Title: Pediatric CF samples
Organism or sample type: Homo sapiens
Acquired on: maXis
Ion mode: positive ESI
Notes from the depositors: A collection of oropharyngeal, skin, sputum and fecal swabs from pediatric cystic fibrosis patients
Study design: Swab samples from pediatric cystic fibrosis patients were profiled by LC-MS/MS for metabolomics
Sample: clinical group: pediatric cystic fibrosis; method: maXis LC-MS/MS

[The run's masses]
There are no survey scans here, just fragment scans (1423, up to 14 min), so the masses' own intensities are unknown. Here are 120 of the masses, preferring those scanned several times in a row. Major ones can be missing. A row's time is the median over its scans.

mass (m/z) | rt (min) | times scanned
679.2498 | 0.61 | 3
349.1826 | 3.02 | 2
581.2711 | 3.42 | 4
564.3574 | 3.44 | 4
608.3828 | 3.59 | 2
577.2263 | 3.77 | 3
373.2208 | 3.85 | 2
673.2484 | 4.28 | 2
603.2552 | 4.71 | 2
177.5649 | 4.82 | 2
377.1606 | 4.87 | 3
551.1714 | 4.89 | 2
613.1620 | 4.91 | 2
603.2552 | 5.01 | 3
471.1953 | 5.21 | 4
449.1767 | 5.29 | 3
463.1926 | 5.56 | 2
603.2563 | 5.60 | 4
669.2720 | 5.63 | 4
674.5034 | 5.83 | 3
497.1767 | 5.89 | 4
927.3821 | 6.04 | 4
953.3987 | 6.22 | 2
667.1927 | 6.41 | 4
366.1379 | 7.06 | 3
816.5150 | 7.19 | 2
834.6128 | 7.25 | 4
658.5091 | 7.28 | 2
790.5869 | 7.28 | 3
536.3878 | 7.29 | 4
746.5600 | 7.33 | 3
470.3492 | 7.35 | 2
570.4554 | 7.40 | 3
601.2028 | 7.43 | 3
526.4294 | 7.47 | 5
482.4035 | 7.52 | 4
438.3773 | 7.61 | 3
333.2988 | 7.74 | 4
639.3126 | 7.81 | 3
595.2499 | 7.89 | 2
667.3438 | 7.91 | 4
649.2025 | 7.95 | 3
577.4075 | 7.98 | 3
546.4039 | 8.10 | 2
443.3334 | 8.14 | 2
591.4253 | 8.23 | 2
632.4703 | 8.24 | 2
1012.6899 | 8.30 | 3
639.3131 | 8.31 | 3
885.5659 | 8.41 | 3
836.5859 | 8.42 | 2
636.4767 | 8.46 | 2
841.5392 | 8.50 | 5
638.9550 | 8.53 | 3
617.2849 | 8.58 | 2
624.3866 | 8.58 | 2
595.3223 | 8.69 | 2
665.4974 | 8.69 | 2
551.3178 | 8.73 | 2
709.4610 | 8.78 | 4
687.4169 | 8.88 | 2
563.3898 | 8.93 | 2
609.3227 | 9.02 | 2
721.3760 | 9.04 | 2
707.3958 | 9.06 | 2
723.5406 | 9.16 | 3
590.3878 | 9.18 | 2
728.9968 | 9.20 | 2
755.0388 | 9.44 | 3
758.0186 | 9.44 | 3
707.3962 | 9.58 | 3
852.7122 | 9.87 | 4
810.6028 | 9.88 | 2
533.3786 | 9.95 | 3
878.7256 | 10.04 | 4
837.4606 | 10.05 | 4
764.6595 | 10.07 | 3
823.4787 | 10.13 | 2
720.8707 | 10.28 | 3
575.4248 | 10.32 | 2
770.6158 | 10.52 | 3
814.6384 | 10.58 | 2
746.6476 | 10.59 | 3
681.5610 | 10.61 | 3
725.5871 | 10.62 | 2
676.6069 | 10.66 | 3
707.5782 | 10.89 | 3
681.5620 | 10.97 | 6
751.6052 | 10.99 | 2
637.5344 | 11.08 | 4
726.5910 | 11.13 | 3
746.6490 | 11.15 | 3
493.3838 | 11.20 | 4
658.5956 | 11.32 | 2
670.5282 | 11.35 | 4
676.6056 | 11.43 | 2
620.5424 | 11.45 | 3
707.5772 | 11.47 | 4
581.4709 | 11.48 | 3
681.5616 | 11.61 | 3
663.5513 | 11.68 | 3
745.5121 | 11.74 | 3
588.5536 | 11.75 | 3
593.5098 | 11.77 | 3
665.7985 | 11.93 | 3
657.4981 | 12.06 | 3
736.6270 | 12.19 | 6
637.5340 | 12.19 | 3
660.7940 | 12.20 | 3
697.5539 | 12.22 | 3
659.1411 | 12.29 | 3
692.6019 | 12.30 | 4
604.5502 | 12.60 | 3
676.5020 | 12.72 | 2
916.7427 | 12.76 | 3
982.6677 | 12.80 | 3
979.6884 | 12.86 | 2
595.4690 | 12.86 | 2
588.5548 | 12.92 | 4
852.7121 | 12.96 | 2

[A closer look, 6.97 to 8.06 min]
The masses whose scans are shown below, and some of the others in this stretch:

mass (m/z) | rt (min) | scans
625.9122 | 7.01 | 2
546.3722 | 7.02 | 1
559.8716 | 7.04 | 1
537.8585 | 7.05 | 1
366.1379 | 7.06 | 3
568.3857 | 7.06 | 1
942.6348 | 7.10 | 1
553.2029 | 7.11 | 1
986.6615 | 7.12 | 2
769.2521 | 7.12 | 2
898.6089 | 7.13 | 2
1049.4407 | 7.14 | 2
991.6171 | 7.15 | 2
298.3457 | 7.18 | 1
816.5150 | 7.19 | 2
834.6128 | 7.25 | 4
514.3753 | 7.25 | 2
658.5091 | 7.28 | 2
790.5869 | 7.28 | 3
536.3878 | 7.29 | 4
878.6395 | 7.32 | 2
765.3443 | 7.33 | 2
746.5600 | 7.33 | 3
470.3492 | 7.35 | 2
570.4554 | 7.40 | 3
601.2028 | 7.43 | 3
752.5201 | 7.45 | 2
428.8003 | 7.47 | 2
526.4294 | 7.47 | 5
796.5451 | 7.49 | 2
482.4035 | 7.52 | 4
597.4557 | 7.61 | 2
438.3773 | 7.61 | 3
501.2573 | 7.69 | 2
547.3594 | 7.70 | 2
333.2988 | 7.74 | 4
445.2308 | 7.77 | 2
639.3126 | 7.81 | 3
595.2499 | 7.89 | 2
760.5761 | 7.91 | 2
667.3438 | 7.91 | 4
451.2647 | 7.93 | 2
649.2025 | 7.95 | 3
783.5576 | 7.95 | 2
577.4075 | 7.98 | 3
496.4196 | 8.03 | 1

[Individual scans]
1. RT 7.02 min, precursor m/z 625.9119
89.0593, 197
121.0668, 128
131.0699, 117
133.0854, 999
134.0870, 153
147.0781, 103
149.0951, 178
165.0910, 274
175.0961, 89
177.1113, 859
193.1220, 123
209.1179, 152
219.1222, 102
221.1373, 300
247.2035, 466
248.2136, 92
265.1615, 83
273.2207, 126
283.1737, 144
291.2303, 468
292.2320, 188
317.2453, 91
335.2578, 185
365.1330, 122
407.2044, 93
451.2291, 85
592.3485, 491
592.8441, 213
Fragments with one fitting formula: 165.0910 C10H13O2+, 131.0699 C6H11O3+, 89.0593 C4H9O2+. Possible markers: 89.0593 (polyethylene glycol unit).

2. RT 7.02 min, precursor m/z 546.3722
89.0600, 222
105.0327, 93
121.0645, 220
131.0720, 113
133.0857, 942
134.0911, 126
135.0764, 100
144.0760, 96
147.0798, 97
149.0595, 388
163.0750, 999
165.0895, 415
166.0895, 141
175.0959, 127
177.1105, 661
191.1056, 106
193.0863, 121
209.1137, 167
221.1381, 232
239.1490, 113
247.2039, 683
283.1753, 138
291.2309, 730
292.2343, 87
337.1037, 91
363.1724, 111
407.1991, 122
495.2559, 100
Fragments with one fitting formula: 144.0760 C5H10N3O2+, 133.0857 C6H13O3+, 121.0645 C8H9O+, 89.0600 C4H9O2+. Possible markers: 133.0857 (polyethylene glycol unit), 89.0600 (polyethylene glycol unit).

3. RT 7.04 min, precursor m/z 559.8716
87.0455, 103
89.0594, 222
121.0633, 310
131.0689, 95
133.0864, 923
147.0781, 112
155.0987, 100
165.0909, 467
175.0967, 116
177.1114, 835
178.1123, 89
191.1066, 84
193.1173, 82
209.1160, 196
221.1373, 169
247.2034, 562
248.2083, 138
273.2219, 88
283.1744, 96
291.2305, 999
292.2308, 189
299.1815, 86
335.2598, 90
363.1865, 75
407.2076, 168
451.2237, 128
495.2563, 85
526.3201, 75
Fragments with one fitting formula: 89.0594 C4H9O2+. Possible markers: 89.0594 (polyethylene glycol unit).

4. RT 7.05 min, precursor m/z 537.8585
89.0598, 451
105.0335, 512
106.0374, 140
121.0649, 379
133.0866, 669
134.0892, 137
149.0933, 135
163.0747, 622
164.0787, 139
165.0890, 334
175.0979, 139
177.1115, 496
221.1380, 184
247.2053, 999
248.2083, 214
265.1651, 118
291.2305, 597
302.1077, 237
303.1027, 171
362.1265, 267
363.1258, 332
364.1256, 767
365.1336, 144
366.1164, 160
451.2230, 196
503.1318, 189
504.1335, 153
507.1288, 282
Fragments with one fitting formula: 121.0649 C8H9O+, 89.0598 C4H9O2+. Possible markers: 89.0598 (polyethylene glycol unit).

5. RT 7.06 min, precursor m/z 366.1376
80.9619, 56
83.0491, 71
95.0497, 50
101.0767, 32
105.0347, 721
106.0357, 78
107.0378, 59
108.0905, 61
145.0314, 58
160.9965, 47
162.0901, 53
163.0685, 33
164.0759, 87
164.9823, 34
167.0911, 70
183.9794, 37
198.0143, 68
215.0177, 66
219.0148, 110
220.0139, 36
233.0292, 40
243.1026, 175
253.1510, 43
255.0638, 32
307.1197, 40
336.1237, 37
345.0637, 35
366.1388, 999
Fragments with one fitting formula: 95.0497 C6H7O+, 83.0491 C5H7O+.

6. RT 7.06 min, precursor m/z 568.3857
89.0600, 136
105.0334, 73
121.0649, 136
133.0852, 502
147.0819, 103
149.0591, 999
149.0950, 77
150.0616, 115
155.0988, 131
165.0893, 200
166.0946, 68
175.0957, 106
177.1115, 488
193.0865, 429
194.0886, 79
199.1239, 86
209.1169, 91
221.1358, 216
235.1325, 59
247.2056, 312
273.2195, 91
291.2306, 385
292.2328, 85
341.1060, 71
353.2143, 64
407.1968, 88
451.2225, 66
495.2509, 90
Fragments with one fitting formula: 121.0649 C8H9O+, 89.0600 C4H9O2+.

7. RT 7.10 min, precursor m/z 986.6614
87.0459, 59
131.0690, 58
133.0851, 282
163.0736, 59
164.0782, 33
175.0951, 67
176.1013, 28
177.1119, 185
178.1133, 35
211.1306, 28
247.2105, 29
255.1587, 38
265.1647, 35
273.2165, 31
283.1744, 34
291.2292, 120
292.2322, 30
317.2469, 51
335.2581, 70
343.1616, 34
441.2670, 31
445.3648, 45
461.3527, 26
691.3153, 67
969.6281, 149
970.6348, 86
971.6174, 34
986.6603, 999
Tentative composition C49H96NO18+.
Peak assignments:
986.6603 C49H96NO18+ precursor
969.6281 C49H93O18+ loss of NH3
445.3648 C29H49O3+
441.2670 C20H41O10+
343.1616 C16H25NO7+•
335.2581 C21H35O3+
317.2469 C21H33O2+
283.1744 C12H27O7+
265.1647 C12H25O6+
255.1587 C14H23O4+
177.1119 C8H17O4+
175.0951 C8H15O4+
133.0851 C6H13O3+
131.0690 C6H11O3+
Chance of each structure for C49H92O18 [M+NH4]+:
0.27 CCCCCCCCCc1ccc(OCCOCCOCCOCCOCCOCCOCCOCCOCCOCCOCCOCCOCCOCCOCCOCCOCCO)cc1
0.73 none of these

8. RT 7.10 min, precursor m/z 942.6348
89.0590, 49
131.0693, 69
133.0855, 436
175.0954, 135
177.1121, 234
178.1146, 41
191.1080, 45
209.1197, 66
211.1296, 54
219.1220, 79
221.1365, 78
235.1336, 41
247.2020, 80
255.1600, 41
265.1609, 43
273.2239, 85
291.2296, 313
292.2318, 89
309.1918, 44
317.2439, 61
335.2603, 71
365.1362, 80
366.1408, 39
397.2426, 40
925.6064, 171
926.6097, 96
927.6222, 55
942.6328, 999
Tentative composition C47H92NO17+.
Peak assignments:
942.6328 C47H92NO17+ precursor
925.6064 C47H89O17+ loss of NH3
397.2426 C18H37O9+
365.1362 C22H21O5+
335.2603 C24H33N+•
309.1918 C17H27NO4+•
291.2296 C19H31O2+
221.1365 C10H21O5+
219.1220 C10H19O5+
209.1197 C15H15N+•
177.1121 C8H17O4+
175.0954 C8H15O4+
133.0855 C6H13O3+
131.0693 C6H11O3+
89.0590 C4H9O2+
Chance of each structure for C47H88O17 [M+NH4]+:
0.37 CCCCCCCCCc1ccc(OCCOCCOCCOCCOCCOCCOCCOCCOCCOCCOCCOCCOCCOCCOCCOCCO)cc1
0.63 none of these

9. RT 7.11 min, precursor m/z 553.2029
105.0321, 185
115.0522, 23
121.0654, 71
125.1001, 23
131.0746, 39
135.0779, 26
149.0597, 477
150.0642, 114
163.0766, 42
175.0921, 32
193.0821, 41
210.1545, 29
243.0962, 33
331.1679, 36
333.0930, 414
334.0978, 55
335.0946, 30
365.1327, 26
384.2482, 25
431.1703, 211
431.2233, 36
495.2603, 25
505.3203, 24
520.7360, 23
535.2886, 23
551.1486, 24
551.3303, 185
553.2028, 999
Tentative composition C28H34NaO10+. A better scan would help confirm this.
Peak assignments:
553.2028 C28H34NaO10+ precursor
431.1703 C23H27O8+ loss of C5H7NaO2
333.0930 C15H18NaO7+
331.1679 C23H23O2+
193.0821 C9H14NaO3+
149.0597 C9H9O2+
135.0779 C7H12NaO+
121.0654 C8H9O+

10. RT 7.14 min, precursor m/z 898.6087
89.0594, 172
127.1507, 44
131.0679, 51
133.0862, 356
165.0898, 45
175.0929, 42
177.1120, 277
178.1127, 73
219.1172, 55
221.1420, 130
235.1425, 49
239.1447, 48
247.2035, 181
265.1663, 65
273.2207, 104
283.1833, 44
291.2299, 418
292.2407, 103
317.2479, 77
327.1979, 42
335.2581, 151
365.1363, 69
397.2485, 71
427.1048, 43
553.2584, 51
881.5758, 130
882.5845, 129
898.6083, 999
Tentatively CCCCCCCCCc1ccc(OCCOCCOCCOCCOCCOCCOCCOCCOCCOCCOCCOCCOCCOCCOCCO)cc1 (C45H84O16, [M+NH4]+). A better scan would help confirm this.
Peak assignments:
898.6083 C45H88NO16+ precursor
427.1048 C15H23O14+
365.1363 C22H21O5+
335.2581 C21H35O3+
317.2479 C21H33O2+
291.2299 C19H31O2+
273.2207 C19H29O+
265.1663 C15H23NO3+•
219.1172 C17H15+
177.1120 C8H17O4+
165.0898 C10H13O2+
133.0862 C6H13O3+
89.0594 C4H9O2+
Chance of each structure for C45H84O16 [M+NH4]+:
0.62 CCCCCCCCCc1ccc(OCCOCCOCCOCCOCCOCCOCCOCCOCCOCCOCCOCCOCCOCCOCCO)cc1
0.38 none of these

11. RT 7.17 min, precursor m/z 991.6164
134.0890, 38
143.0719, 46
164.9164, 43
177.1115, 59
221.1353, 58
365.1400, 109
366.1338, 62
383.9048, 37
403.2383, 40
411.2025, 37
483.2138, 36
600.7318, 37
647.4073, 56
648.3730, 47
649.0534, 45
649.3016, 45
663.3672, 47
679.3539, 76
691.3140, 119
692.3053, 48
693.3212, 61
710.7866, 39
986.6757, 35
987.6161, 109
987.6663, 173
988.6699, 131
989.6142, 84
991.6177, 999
Tentative composition C49H92NaO18+. Another ion of the same compound would help confirm this.

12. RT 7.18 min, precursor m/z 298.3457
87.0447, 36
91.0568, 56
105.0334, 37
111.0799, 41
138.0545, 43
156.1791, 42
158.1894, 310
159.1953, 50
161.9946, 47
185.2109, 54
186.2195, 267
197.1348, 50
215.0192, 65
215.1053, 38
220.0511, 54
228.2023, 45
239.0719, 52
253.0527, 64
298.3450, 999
The ion is C20H44N+.

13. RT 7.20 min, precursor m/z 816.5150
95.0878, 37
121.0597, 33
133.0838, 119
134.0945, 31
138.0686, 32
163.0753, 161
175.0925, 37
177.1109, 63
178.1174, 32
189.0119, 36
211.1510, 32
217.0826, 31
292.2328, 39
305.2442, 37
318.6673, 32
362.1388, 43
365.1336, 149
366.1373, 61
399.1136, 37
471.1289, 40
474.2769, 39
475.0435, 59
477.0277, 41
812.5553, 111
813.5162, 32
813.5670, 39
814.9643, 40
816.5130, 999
Tentative composition C46H75NO9P+. A better scan would help confirm this.

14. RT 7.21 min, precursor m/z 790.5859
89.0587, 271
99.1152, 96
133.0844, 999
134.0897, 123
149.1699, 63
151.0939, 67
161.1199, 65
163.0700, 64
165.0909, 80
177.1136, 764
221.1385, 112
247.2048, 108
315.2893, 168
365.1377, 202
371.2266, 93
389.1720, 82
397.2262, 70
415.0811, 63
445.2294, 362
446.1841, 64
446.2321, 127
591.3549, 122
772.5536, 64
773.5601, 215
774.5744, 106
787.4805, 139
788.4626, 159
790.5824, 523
Tentative composition C39H84NO14+.

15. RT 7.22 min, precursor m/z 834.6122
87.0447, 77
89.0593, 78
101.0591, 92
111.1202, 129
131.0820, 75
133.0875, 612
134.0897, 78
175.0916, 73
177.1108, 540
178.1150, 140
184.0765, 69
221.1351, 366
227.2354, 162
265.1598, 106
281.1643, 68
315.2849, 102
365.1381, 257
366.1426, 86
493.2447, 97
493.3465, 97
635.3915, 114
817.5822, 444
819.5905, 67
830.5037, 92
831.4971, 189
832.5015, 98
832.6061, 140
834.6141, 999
Tentative composition C41H88NO15+.

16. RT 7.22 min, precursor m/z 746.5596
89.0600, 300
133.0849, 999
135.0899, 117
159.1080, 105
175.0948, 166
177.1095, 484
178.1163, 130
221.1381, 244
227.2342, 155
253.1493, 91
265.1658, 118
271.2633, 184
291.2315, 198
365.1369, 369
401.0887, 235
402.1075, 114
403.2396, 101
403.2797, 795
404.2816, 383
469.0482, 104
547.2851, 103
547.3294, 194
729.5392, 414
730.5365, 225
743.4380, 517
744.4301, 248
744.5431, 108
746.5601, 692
Tentative composition C37H80NO13+. A better scan would help confirm this.

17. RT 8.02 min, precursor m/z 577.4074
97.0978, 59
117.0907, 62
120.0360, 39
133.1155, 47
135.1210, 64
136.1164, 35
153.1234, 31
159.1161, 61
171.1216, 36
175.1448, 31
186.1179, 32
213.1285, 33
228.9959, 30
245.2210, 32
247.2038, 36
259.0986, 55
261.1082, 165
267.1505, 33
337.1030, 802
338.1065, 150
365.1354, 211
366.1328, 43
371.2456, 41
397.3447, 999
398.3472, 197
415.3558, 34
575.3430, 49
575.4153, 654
Tentative composition C34H57O7+. Much of the strong signal is not assigned to this ion.

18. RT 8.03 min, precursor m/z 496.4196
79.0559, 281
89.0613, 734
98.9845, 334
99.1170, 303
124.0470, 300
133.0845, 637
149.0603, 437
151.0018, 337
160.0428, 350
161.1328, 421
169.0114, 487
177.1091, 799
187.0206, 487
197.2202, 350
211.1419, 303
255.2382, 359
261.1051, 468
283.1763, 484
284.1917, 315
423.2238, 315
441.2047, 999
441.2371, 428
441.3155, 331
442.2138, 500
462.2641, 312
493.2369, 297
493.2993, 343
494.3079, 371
Tentative composition C26H58NO7+. Much of the strong signal is not assigned to this ion.

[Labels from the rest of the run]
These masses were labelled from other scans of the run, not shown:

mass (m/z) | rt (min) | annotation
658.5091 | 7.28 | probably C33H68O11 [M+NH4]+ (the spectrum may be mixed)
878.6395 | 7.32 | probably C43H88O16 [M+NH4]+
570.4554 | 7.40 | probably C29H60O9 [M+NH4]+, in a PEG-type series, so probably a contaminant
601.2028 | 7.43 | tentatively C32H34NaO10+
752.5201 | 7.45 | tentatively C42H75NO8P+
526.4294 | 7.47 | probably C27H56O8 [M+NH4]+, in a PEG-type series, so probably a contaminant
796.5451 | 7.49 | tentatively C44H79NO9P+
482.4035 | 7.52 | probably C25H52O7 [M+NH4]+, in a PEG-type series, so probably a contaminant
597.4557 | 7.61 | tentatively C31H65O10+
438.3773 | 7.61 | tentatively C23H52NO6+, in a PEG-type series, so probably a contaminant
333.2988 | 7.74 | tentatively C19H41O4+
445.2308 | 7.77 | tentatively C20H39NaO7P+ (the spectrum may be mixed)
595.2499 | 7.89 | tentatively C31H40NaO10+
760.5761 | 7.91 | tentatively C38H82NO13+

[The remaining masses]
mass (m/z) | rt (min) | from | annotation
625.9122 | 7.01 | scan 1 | unassigned
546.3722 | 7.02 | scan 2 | unassigned
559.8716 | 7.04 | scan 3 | unassigned
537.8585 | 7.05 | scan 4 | unassigned
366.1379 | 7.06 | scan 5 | unassigned
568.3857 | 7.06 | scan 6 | unassigned
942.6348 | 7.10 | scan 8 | tentatively C47H92NO17+
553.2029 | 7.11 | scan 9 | tentatively C28H34NaO10+
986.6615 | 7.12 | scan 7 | tentatively C49H96NO18+
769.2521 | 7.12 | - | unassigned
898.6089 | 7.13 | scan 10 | tentatively CCCCCCCCCc1ccc(OCCOCCOCCOCCOCCOCCOCCOCCOCCOCCOCCOCCOCCOCCOCCO)cc1, C45H84O16 [M+NH4]+, usually a lab contaminant
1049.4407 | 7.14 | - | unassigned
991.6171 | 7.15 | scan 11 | tentatively C49H92NaO18+
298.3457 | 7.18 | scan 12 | probably C20H44N+
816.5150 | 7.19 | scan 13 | tentatively C46H75NO9P+
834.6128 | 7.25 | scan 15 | tentatively C41H88NO15+
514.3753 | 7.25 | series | probably a PEG-type polymer or detergent, one of a series with steps of C2H4O
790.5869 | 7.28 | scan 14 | tentatively C39H84NO14+
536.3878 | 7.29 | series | probably a PEG-type polymer or detergent, one of a series with steps of C2H4O
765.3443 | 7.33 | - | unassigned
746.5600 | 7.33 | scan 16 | tentatively C37H80NO13+
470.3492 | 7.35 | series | probably a PEG-type polymer or detergent, one of a series with steps of C2H4O
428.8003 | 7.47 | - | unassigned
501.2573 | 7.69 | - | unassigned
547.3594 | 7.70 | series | probably a PEG-type polymer or detergent, one of a series with steps of C2H4O
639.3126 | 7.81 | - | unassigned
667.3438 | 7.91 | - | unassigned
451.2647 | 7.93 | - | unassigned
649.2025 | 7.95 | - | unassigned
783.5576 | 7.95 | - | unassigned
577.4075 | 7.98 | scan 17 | tentatively C34H57O7+ (the spectrum may be mixed)
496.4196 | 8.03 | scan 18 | tentatively C26H58NO7+ (the spectrum may be mixed)